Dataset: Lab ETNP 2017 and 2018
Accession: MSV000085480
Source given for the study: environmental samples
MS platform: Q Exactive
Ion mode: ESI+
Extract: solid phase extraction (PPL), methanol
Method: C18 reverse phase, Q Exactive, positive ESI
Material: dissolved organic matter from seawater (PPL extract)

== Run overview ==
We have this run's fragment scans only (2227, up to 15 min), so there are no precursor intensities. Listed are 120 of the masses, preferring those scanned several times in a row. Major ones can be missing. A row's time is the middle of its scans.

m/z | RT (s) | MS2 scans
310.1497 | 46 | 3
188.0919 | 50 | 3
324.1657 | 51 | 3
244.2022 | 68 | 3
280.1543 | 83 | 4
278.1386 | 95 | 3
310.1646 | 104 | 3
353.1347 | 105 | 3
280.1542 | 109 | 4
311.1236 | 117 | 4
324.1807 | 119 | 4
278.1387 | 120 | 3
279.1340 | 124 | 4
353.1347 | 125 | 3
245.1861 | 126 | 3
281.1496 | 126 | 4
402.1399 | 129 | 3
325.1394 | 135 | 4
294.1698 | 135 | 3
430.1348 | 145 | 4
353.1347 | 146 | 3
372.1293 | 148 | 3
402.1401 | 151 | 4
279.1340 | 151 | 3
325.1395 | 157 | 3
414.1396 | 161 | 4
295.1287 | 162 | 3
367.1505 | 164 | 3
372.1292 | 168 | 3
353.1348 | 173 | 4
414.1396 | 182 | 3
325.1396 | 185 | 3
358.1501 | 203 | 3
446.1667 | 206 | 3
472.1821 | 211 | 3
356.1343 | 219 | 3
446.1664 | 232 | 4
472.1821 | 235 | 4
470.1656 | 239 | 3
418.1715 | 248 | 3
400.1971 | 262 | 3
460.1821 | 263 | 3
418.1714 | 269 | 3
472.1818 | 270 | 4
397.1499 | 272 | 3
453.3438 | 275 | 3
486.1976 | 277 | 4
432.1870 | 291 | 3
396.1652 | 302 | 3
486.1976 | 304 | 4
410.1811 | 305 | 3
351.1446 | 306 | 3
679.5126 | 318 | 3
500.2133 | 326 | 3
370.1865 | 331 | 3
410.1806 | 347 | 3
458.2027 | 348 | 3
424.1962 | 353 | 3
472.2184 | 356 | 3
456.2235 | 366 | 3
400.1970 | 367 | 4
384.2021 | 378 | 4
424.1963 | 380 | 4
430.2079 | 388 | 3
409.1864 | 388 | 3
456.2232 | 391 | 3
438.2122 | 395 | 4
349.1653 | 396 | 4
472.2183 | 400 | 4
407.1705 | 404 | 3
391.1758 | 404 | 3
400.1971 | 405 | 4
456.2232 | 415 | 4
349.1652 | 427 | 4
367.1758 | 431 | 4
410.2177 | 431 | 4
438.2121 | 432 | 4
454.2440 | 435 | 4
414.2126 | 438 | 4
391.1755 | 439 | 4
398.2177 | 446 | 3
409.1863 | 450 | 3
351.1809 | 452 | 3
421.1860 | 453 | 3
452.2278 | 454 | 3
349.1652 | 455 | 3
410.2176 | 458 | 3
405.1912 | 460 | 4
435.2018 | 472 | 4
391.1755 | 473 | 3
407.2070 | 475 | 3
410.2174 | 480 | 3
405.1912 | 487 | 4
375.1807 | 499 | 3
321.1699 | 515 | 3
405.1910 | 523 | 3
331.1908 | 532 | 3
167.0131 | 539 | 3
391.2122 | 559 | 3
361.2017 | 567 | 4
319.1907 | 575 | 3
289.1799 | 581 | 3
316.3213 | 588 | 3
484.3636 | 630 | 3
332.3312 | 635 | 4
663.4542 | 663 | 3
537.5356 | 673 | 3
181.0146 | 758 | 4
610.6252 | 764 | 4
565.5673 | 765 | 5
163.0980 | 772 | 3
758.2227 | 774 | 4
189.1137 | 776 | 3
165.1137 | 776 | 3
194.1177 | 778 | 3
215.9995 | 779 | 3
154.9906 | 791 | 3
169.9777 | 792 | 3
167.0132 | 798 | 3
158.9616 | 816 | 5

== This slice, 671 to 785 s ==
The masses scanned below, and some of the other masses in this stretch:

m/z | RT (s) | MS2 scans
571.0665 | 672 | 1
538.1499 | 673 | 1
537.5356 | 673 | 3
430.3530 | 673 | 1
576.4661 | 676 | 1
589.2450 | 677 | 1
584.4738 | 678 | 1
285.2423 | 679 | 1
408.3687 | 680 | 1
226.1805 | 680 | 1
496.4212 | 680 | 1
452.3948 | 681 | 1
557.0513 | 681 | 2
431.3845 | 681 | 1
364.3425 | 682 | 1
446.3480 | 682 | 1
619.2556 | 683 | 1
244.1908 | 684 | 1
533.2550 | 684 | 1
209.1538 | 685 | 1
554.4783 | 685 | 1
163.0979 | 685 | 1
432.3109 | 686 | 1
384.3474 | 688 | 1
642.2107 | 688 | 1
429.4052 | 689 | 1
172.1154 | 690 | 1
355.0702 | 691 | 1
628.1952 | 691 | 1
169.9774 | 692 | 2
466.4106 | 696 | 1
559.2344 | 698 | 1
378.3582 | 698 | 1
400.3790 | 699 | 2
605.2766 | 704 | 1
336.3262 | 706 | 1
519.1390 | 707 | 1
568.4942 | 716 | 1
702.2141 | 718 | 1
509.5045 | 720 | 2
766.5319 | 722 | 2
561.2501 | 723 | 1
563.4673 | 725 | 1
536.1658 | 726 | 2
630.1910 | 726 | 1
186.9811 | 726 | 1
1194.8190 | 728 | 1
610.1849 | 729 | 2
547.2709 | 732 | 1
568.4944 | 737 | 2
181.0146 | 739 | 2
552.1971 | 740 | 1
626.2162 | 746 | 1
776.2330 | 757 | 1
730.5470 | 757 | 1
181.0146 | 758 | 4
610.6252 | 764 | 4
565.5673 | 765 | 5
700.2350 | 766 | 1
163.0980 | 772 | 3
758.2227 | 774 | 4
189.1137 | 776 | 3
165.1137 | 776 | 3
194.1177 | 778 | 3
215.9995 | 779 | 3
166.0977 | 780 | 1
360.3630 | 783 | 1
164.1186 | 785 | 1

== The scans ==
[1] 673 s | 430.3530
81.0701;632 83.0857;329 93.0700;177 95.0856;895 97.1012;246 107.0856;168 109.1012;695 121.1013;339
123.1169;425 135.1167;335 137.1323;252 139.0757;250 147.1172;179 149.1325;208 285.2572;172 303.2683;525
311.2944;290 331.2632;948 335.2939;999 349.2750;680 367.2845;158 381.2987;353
Composition C24H48NO5+; not identified further.
Fragment ions: 381.2987 C23H41O4+; 367.2845 C22H39O4+; 349.2750 C22H37O3+; 335.2939 C22H39O2+; 331.2632 C22H35O2+; 311.2944 C20H39O2+; 303.2683 C21H35O+; 285.2572 C21H33+; 149.1325 C11H17+; 147.1172 C11H15+; 139.0757 C8H11O2+; 137.1323 C10H17+; 135.1167 C10H15+; 123.1169 C9H15+; 121.1013 C9H13+; 109.1012 C8H13+; 107.0856 C8H11+; 97.1012 C7H13+; 95.0856 C7H11+; 93.0700 C7H9+; 83.0857 C6H11+; 81.0701 C6H9+

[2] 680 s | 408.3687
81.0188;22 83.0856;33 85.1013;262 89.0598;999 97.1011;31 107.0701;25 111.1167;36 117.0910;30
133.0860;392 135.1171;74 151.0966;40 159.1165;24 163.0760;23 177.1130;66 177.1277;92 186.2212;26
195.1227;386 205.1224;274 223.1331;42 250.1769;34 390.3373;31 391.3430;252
[M+NH4]+ of C22H46O5; a weak lead is 2-[2-[2-(2-tetradecoxyethoxy)ethoxy]ethoxy]ethanol, CCCCCCCCCCCCCCOCCOCCOCCOCCO or something close to it. Likely class: Organooxygen compounds.
Fragment ions: 391.3430 C22H47O5+ loss of NH3; 195.1227 C8H19O5+; 177.1277 C12H17O+; 151.0966 C6H15O4+; 135.1171 C10H15+; 85.1013 C6H13+

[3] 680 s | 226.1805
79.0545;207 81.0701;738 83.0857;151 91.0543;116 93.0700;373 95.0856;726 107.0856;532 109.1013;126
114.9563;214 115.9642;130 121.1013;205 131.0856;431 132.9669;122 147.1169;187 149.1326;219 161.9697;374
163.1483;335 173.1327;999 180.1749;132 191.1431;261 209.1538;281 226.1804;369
Level 3: related to the [M+H-H2O]+ ion of Brassylic acid, O=C(O)CCCCCCCCCCCC(=O)O, with +HN -O (-0.9840 Da). Ion formula C13H24NO2+. The formula is firmer than the structure.
Fragment ions: 226.1804 precursor; 209.1538 C13H21O2+ loss of NH3; 191.1431 C13H19O+ loss of H2O + NH3; 180.1749 C12H22N+ loss of CH2O2; 173.1327 C13H17+ loss of 2 H2O + NH3; 163.1483 C12H19+ loss of CH5NO2; 149.1326 C11H17+ loss of C2H7NO2; 147.1169 C11H15+; 131.0856 C10H11+; 121.1013 C9H13+; 109.1013 C8H13+; 107.0856 C8H11+; 95.0856 C7H11+; 93.0700 C7H9+; 91.0543 C7H7+; 83.0857 C6H11+; 81.0701 C6H9+; 79.0545 C6H7+

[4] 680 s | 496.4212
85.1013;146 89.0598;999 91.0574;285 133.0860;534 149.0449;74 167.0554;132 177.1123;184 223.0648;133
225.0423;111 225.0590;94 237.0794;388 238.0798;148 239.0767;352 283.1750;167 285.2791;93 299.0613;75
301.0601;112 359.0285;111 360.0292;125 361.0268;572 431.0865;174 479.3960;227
[M+NH4]+ of C26H54O7; a weak lead is 3,6,9,12,15,18-Hexaoxadotriacontan-1-ol, CCCCCCCCCCCCCCOCCOCCOCCOCCOCCOCCO or something close to it.

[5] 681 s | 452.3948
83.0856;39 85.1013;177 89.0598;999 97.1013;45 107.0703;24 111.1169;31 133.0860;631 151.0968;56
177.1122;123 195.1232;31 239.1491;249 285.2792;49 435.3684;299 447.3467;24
[M+NH4]+ of C24H50O6; a weak lead is CCCCCCCCCCCCCCOCCOCCOCCOCCOCCO or something close to it. Likely class: Organooxygen compounds.
Fragment ions: 435.3684 C24H51O6+ loss of NH3; 239.1491 C10H23O6+; 151.0968 C6H15O4+; 97.1013 C7H13+; 85.1013 C6H13+

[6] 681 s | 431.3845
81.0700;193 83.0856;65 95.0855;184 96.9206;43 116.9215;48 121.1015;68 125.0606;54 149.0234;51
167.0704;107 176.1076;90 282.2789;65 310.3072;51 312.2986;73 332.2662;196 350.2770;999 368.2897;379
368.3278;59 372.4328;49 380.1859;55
Tentative composition C24H51N2O4+. This ion alone may not settle the call. Much of the strong signal is not assigned to this ion.

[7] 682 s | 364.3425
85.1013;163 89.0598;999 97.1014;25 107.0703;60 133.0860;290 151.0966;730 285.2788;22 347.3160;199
[M+NH4]+ of C20H42O4; a weak lead is 2-[2-(2-tetradecoxyethoxy)ethoxy]ethanol, CCCCCCCCCCCCCCOCCOCCOCCO or something close to it. Likely class: Organooxygen compounds.
Fragment ions: 347.3160 C20H43O4+ loss of NH3; 151.0966 C6H15O4+; 107.0703 C4H11O3+; 85.1013 C6H13+

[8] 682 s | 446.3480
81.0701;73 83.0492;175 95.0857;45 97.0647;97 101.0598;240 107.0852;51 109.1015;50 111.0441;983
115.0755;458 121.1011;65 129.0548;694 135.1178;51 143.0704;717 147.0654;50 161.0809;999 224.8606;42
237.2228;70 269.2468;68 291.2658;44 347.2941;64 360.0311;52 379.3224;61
Likely formula C24H44O6 ([M+NH4]+, ion C24H48NO6+). Likely class: Fatty Acyls.
Fragment ions: 347.2941 C23H39O2+; 269.2468 C17H33O2+; 161.0809 C7H13O4+; 147.0654 C6H11O4+; 143.0704 C7H11O3+; 135.1178 C10H15+; 129.0548 C6H9O3+; 121.1011 C9H13+; 115.0755 C6H11O2+; 111.0441 C6H7O2+; 109.1015 C8H13+; 107.0852 C8H11+; 101.0598 C5H9O2+; 97.0647 C6H9O+; 95.0857 C7H11+; 83.0492 C5H7O+; 81.0701 C6H9+

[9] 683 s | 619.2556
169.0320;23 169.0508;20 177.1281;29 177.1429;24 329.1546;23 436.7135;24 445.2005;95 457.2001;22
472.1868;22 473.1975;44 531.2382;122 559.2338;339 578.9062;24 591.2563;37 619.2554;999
Likely formula C36H34N4O6 ([M+H]+, ion C36H35N4O6+). Likely class: Tetrapyrroles and derivatives. A better scan would help confirm this.
Fragment ions: 619.2554 precursor; 559.2338 C34H31N4O4+ loss of C2H4O2; 531.2382 C33H31N4O3+ loss of C3H4O3; 473.1975 C30H25N4O2+; 472.1868 C27H26N3O5+; 457.2001 C29H29O5+; 445.2005 C28H29O5+; 329.1546 C23H21O2+; 177.1281 C12H17O+; 169.0508 C9H5N4+

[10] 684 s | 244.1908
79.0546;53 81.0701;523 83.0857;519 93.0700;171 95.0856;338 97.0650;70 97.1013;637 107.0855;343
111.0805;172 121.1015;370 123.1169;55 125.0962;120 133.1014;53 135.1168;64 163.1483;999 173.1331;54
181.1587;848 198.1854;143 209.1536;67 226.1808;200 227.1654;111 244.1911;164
Composition C13H26NO3+; not identified further.
Fragment ions: 244.1911 precursor; 226.1808 C13H24NO2+ loss of H2O; 209.1536 C13H21O2+ loss of H2O + NH3; 198.1854 C12H24NO+ loss of CH2O2; 181.1587 C12H21O+ loss of CH5NO2; 173.1331 C13H17+; 163.1483 C12H19+; 135.1168 C10H15+; 133.1014 C10H13+; 125.0962 C8H13O+; 123.1169 C9H15+; 121.1015 C9H13+; 111.0805 C7H11O+; 107.0855 C8H11+; 97.1013 C7H13+; 97.0650 C6H9O+; 95.0856 C7H11+; 93.0700 C7H9+; 83.0857 C6H11+; 81.0701 C6H9+; 79.0546 C6H7+

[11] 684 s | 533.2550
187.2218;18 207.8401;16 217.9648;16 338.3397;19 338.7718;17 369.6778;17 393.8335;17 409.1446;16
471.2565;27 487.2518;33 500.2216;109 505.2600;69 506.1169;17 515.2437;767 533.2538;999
Likely formula C33H32N4O3 ([M+H]+, ion C33H33N4O3+). Likely class: Tetrapyrroles and derivatives.
Fragment ions: 533.2538 precursor; 515.2437 C33H31N4O2+ loss of H2O; 505.2600 C32H33N4O2+ loss of CO; 500.2216 C32H28N4O2+•

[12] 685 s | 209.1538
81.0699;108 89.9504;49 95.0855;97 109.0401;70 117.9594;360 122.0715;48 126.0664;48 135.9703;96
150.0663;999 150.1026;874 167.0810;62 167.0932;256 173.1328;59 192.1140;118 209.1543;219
Composition C13H21O2+; not identified further. A better scan would help confirm this.

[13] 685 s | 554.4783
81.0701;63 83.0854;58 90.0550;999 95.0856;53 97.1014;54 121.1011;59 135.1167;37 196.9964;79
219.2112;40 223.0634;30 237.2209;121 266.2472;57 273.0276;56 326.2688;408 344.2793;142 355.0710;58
Likely formula C33H63NO5 ([M+H]+, ion C33H64NO5+). Likely class: Carboxylic acids and derivatives.
Fragment ions: 344.2793 C19H38NO4+; 326.2688 C19H36NO3+; 266.2472 C17H32NO+; 237.2209 C16H29O+; 121.1011 C9H13+; 97.1014 C7H13+; 95.0856 C7H11+; 90.0550 C3H8NO2+; 83.0854 C6H11+; 81.0701 C6H9+

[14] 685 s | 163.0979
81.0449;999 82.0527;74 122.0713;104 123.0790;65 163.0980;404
Composition C8H11N4+; not identified further.
Fragment ions: 163.0980 precursor; 122.0713 C6H8N3+ loss of C2H3N; 81.0449 C4H5N2+ loss of C4H6N2

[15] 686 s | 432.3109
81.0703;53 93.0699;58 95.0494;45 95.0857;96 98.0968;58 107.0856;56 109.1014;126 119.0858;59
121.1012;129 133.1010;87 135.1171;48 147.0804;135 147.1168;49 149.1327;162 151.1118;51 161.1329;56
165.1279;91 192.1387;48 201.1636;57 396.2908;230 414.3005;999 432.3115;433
Composition C26H42NO4+; not identified further.
Fragment ions: 432.3115 precursor; 414.3005 C26H40NO3+ loss of H2O; 396.2908 C26H38NO2+ loss of 2 H2O; 201.1636 C15H21+; 192.1387 C12H18NO+; 165.1279 C11H17O+; 161.1329 C12H17+; 151.1118 C10H15O+; 149.1327 C11H17+; 147.1168 C11H15+; 147.0804 C10H11O+; 135.1171 C10H15+; 133.1010 C10H13+; 121.1012 C9H13+; 119.0858 C9H11+; 109.1014 C8H13+; 107.0856 C8H11+; 98.0968 C6H12N+; 95.0857 C7H11+; 95.0494 C6H7O+; 93.0699 C7H9+; 81.0703 C6H9+

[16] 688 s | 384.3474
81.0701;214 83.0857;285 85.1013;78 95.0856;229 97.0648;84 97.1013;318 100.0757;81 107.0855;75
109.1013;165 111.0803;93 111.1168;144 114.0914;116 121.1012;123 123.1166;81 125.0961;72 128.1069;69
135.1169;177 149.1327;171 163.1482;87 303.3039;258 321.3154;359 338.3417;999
Likely formula C23H45NO3 ([M+H]+, ion C23H46NO3+).
Fragment ions: 338.3417 C22H44NO+ loss of CH2O2; 321.3154 C22H41O+ loss of CH5NO2; 303.3039 C22H39+; 163.1482 C12H19+; 149.1327 C11H17+; 135.1169 C10H15+; 128.1069 C7H14NO+; 125.0961 C8H13O+; 123.1166 C9H15+; 121.1012 C9H13+; 114.0914 C6H12NO+; 111.1168 C8H15+; 111.0803 C7H11O+; 109.1013 C8H13+; 107.0855 C8H11+; 100.0757 C5H10NO+; 97.1013 C7H13+; 97.0648 C6H9O+; 95.0856 C7H11+; 85.1013 C6H13+; 83.0857 C6H11+; 81.0701 C6H9+
Ranked candidates for C23H45NO3 [M+H]+: 23-amino-23-oxotricosanoic acid, NC(=O)CCCCCCCCCCCCCCCCCCCCCC(=O)O: 0.14; not listed: 0.86

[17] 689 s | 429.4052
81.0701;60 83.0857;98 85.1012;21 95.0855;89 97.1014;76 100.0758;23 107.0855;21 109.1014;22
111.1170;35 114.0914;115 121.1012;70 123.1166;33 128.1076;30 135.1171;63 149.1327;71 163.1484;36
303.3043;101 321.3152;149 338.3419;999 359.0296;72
Composition C25H53N2O3+; not identified further.
Fragment ions: 338.3419 C22H44NO+ loss of C3H9NO2; 321.3152 C22H41O+; 303.3043 C22H39+; 149.1327 C11H17+; 135.1171 C10H15+; 121.1012 C9H13+; 114.0914 C6H12NO+; 97.1014 C7H13+; 95.0855 C7H11+; 83.0857 C6H11+; 81.0701 C6H9+

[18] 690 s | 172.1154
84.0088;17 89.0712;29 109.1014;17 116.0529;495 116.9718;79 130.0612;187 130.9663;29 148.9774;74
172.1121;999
Mass differences fit C4H8 to 116.0529. Small ions: 89.0712 C3H9N2O+.

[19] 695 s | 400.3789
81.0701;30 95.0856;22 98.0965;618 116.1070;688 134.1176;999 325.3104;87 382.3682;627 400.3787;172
Likely formula C24H49NO3 ([M+H]+, ion C24H50NO3+). Likely class: Fatty Acyls.
Fragment ions: 400.3787 precursor; 382.3682 C24H48NO2+ loss of H2O; 325.3104 C21H41O2+ loss of C3H9NO; 134.1176 C6H16NO2+; 116.1070 C6H14NO+; 98.0965 C6H12N+
Ranked candidates for C24H49NO3 [M+H]+: N,N-bis(2-hydroxypropyl)octadecanamide, CCCCCCCCCCCCCCCCCC(=O)N(CC(C)O)CC(C)O: 0.23; not listed: 0.77

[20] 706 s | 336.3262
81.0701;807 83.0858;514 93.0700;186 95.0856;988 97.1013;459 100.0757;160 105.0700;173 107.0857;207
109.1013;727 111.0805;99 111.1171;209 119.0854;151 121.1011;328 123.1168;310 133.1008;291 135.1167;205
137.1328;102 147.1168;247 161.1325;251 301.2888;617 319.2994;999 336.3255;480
Likely formula C22H41NO ([M+H]+, ion C22H42NO+).
Fragment ions: 336.3255 precursor; 319.2994 C22H39O+ loss of NH3; 301.2888 C22H37+ loss of H2O + NH3; 161.1325 C12H17+; 147.1168 C11H15+; 137.1328 C10H17+; 135.1167 C10H15+; 133.1008 C10H13+; 123.1168 C9H15+; 121.1011 C9H13+; 119.0854 C9H11+; 111.1171 C8H15+; 111.0805 C7H11O+; 109.1013 C8H13+; 107.0857 C8H11+; 105.0700 C8H9+; 100.0757 C5H10NO+; 97.1013 C7H13+; 95.0856 C7H11+; 93.0700 C7H9+; 83.0858 C6H11+; 81.0701 C6H9+

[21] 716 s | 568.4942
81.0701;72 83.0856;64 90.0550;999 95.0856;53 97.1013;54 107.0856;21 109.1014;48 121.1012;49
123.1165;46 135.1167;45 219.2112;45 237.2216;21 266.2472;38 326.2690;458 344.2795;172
Composition C34H66NO5+; not identified further. Likely class: Carboxylic acids and derivatives.
Fragment ions: 344.2795 C19H38NO4+; 326.2690 C19H36NO3+; 219.2112 C16H27+; 135.1167 C10H15+; 123.1165 C9H15+; 121.1012 C9H13+; 109.1014 C8H13+; 97.1013 C7H13+; 95.0856 C7H11+; 90.0550 C3H8NO2+; 83.0856 C6H11+; 81.0701 C6H9+

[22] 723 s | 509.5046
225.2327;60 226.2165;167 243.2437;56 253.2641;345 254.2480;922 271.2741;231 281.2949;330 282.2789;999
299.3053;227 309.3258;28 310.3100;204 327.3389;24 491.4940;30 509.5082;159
Likely formula C32H64N2O2 ([M+H]+, ion C32H65N2O2+). Likely class: Fatty Acyls.
Fragment ions: 509.5082 precursor; 310.3100 C20H40NO+; 299.3053 C18H39N2O+; 282.2789 C18H36NO+; 281.2949 C18H37N2+; 271.2741 C16H35N2O+; 254.2480 C16H32NO+; 253.2641 C16H33N2+; 243.2437 C14H31N2O+; 226.2165 C14H28NO+; 225.2327 C14H29N2+
Ranked candidates for C32H64N2O2 [M+H]+: N-[2-(tetradecanoylamino)ethyl]hexadecanamide, CCCCCCCCCCCCCCCC(=O)NCCNC(=O)CCCCCCCCCCCCC: 0.50; not listed: 0.50

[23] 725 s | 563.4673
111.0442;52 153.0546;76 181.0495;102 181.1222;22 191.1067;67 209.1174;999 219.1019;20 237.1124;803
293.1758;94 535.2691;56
Likely formula C35H62O5 ([M+H]+, ion C35H63O5+).
Fragment ions: 293.1758 C17H25O4+; 237.1124 C13H17O4+; 209.1174 C12H17O3+; 191.1067 C12H15O2+; 181.0495 C9H9O4+; 153.0546 C8H9O3+; 111.0442 C6H7O2+

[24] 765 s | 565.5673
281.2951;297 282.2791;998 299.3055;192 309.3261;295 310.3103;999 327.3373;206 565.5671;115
Composition C36H73N2O2+; not identified further. Likely class: Fatty Acyls.
Fragment ions: 565.5671 precursor; 327.3373 C20H43N2O+; 310.3103 C20H40NO+; 309.3261 C20H41N2+; 299.3055 C18H39N2O+; 282.2791 C18H36NO+; 281.2951 C18H37N2+

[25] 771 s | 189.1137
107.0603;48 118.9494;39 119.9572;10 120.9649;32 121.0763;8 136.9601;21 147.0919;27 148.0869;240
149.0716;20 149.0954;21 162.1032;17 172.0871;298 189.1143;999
Composition C10H13N4+; not identified further.
Fragment ions: 189.1143 precursor; 172.0871 C10H10N3+ loss of NH3; 162.1032 C9H12N3+ loss of HCN; 148.0869 C8H10N3+ loss of C2H3N; 147.0919 C9H11N2+ loss of CH2N2; 107.0603 C6H7N2+ loss of C4H6N2

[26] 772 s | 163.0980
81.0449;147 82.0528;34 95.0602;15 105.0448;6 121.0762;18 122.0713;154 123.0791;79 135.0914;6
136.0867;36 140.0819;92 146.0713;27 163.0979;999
Composition C8H11N4+; not identified further.
Fragment ions: 163.0979 precursor; 146.0713 C8H8N3+ loss of NH3; 136.0867 C7H10N3+ loss of HCN; 123.0791 C6H9N3+•; 122.0713 C6H8N3+ loss of C2H3N; 121.0762 C7H9N2+ loss of CH2N2; 105.0448 C6H5N2+ loss of C2H6N2; 95.0602 C5H7N2+ loss of C3H4N2; 81.0449 C4H5N2+ loss of C4H6N2

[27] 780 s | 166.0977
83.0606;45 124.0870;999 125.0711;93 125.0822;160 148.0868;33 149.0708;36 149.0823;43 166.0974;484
Likely formula C8H11N3O ([M+H]+, ion C8H12N3O+).
Fragment ions: 166.0974 precursor; 125.0711 C6H9N2O+ loss of C2H3N; 124.0870 C6H10N3+ loss of C2H2O; 83.0606 C4H7N2+ loss of C4H5NO
Ranked candidates for C8H11N3O [M+H]+: N-(2,5-dimethylpyrimidin-4-yl)acetamide, CC(=O)Nc1nc(C)ncc1C (in silico): 0.09; CC(=O)Nc1cnc(C)nc1C (in silico): 0.04; CC(=O)Nc1nc(C)cnc1C (in silico): 0.04; not listed: 0.83

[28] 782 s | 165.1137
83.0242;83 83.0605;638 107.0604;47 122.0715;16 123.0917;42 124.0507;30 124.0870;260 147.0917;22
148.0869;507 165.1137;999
Composition C8H13N4+; not identified further.
Fragment ions: 165.1137 precursor; 148.0869 C8H10N3+ loss of NH3; 124.0870 C6H10N3+ loss of C2H3N; 123.0917 C7H11N2+ loss of CH2N2; 107.0604 C6H7N2+ loss of C2H6N2; 83.0605 C4H7N2+ loss of C4H6N2

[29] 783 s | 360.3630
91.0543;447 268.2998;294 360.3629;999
Cetalkonium, CCCCCCCCCCCCCCCC[N+](C)(C)Cc1ccccc1 or a close isomer (C25H46N, [M]+).
Fragment ions: 360.3629 precursor; 268.2998 C18H38N+ loss of C7H8; 91.0543 C7H7+

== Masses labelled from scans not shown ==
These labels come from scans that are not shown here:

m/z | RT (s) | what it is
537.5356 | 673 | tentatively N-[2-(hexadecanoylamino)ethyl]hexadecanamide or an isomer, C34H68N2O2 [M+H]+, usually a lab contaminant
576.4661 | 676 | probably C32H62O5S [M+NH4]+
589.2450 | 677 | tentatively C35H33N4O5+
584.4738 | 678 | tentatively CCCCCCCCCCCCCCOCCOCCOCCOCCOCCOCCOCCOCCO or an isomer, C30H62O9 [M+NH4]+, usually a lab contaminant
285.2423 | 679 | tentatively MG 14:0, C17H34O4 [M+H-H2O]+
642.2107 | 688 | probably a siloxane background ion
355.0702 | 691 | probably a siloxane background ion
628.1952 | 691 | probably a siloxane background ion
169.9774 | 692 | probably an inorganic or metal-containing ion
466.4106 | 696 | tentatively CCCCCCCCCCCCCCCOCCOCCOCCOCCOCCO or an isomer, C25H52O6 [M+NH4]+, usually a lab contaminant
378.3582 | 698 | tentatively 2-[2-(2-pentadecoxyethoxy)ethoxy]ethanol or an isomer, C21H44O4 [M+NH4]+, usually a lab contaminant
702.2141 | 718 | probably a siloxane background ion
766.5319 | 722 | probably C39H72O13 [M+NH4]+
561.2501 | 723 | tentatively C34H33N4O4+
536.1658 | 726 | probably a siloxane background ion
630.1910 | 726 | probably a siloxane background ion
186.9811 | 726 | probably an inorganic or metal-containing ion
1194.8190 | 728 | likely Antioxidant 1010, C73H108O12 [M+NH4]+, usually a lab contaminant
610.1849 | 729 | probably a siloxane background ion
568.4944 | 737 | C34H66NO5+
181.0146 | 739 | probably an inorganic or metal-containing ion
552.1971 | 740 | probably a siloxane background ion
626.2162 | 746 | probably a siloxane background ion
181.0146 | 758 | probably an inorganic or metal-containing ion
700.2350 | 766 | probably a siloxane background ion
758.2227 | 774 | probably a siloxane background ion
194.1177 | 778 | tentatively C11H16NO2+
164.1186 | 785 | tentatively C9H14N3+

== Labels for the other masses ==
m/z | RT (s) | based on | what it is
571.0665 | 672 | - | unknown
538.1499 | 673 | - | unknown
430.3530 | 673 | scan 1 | C24H48NO5+
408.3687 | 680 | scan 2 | tentatively 2-[2-[2-(2-tetradecoxyethoxy)ethoxy]ethoxy]ethanol or an isomer, C22H46O5 [M+NH4]+, usually a lab contaminant
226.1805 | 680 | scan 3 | C13H24NO2+
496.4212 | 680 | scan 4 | tentatively 3,6,9,12,15,18-Hexaoxadotriacontan-1-ol or an isomer, C26H54O7 [M+NH4]+, usually a lab contaminant
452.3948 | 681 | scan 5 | tentatively CCCCCCCCCCCCCCOCCOCCOCCOCCOCCO or an isomer, C24H50O6 [M+NH4]+, usually a lab contaminant
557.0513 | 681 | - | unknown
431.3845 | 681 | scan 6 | tentatively C24H51N2O4+ (the spectrum may be mixed)
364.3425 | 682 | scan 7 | tentatively 2-[2-(2-tetradecoxyethoxy)ethoxy]ethanol or an isomer, C20H42O4 [M+NH4]+, usually a lab contaminant
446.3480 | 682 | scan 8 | probably C24H44O6 [M+NH4]+
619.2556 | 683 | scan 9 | probably C36H34N4O6 [M+H]+
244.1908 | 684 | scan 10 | C13H26NO3+
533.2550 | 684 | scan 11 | probably C33H32N4O3 [M+H]+
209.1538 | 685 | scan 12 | probably C13H21O2+
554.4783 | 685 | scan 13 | probably C33H63NO5 [M+H]+
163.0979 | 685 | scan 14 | C8H11N4+
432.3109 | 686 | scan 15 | C26H42NO4+
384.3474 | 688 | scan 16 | probably C23H45NO3 [M+H]+
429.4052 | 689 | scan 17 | C25H53N2O3+
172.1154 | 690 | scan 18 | unknown
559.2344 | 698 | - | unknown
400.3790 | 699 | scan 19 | probably C24H49NO3 [M+H]+
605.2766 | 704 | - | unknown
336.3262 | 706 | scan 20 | probably C22H41NO [M+H]+
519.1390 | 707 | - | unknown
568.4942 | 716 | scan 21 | C34H66NO5+
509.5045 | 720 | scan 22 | probably C32H64N2O2 [M+H]+
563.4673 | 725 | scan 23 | probably C35H62O5 [M+H]+
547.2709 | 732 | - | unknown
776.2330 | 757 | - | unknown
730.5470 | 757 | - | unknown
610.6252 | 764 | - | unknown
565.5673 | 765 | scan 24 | C36H73N2O2+
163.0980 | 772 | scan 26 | C8H11N4+
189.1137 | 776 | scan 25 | C10H13N4+
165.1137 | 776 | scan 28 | C8H13N4+
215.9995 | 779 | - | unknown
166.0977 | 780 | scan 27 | probably C8H11N3O [M+H]+
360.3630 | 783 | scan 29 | Cetalkonium or an isomer, C25H46N [M]+, usually a lab contaminant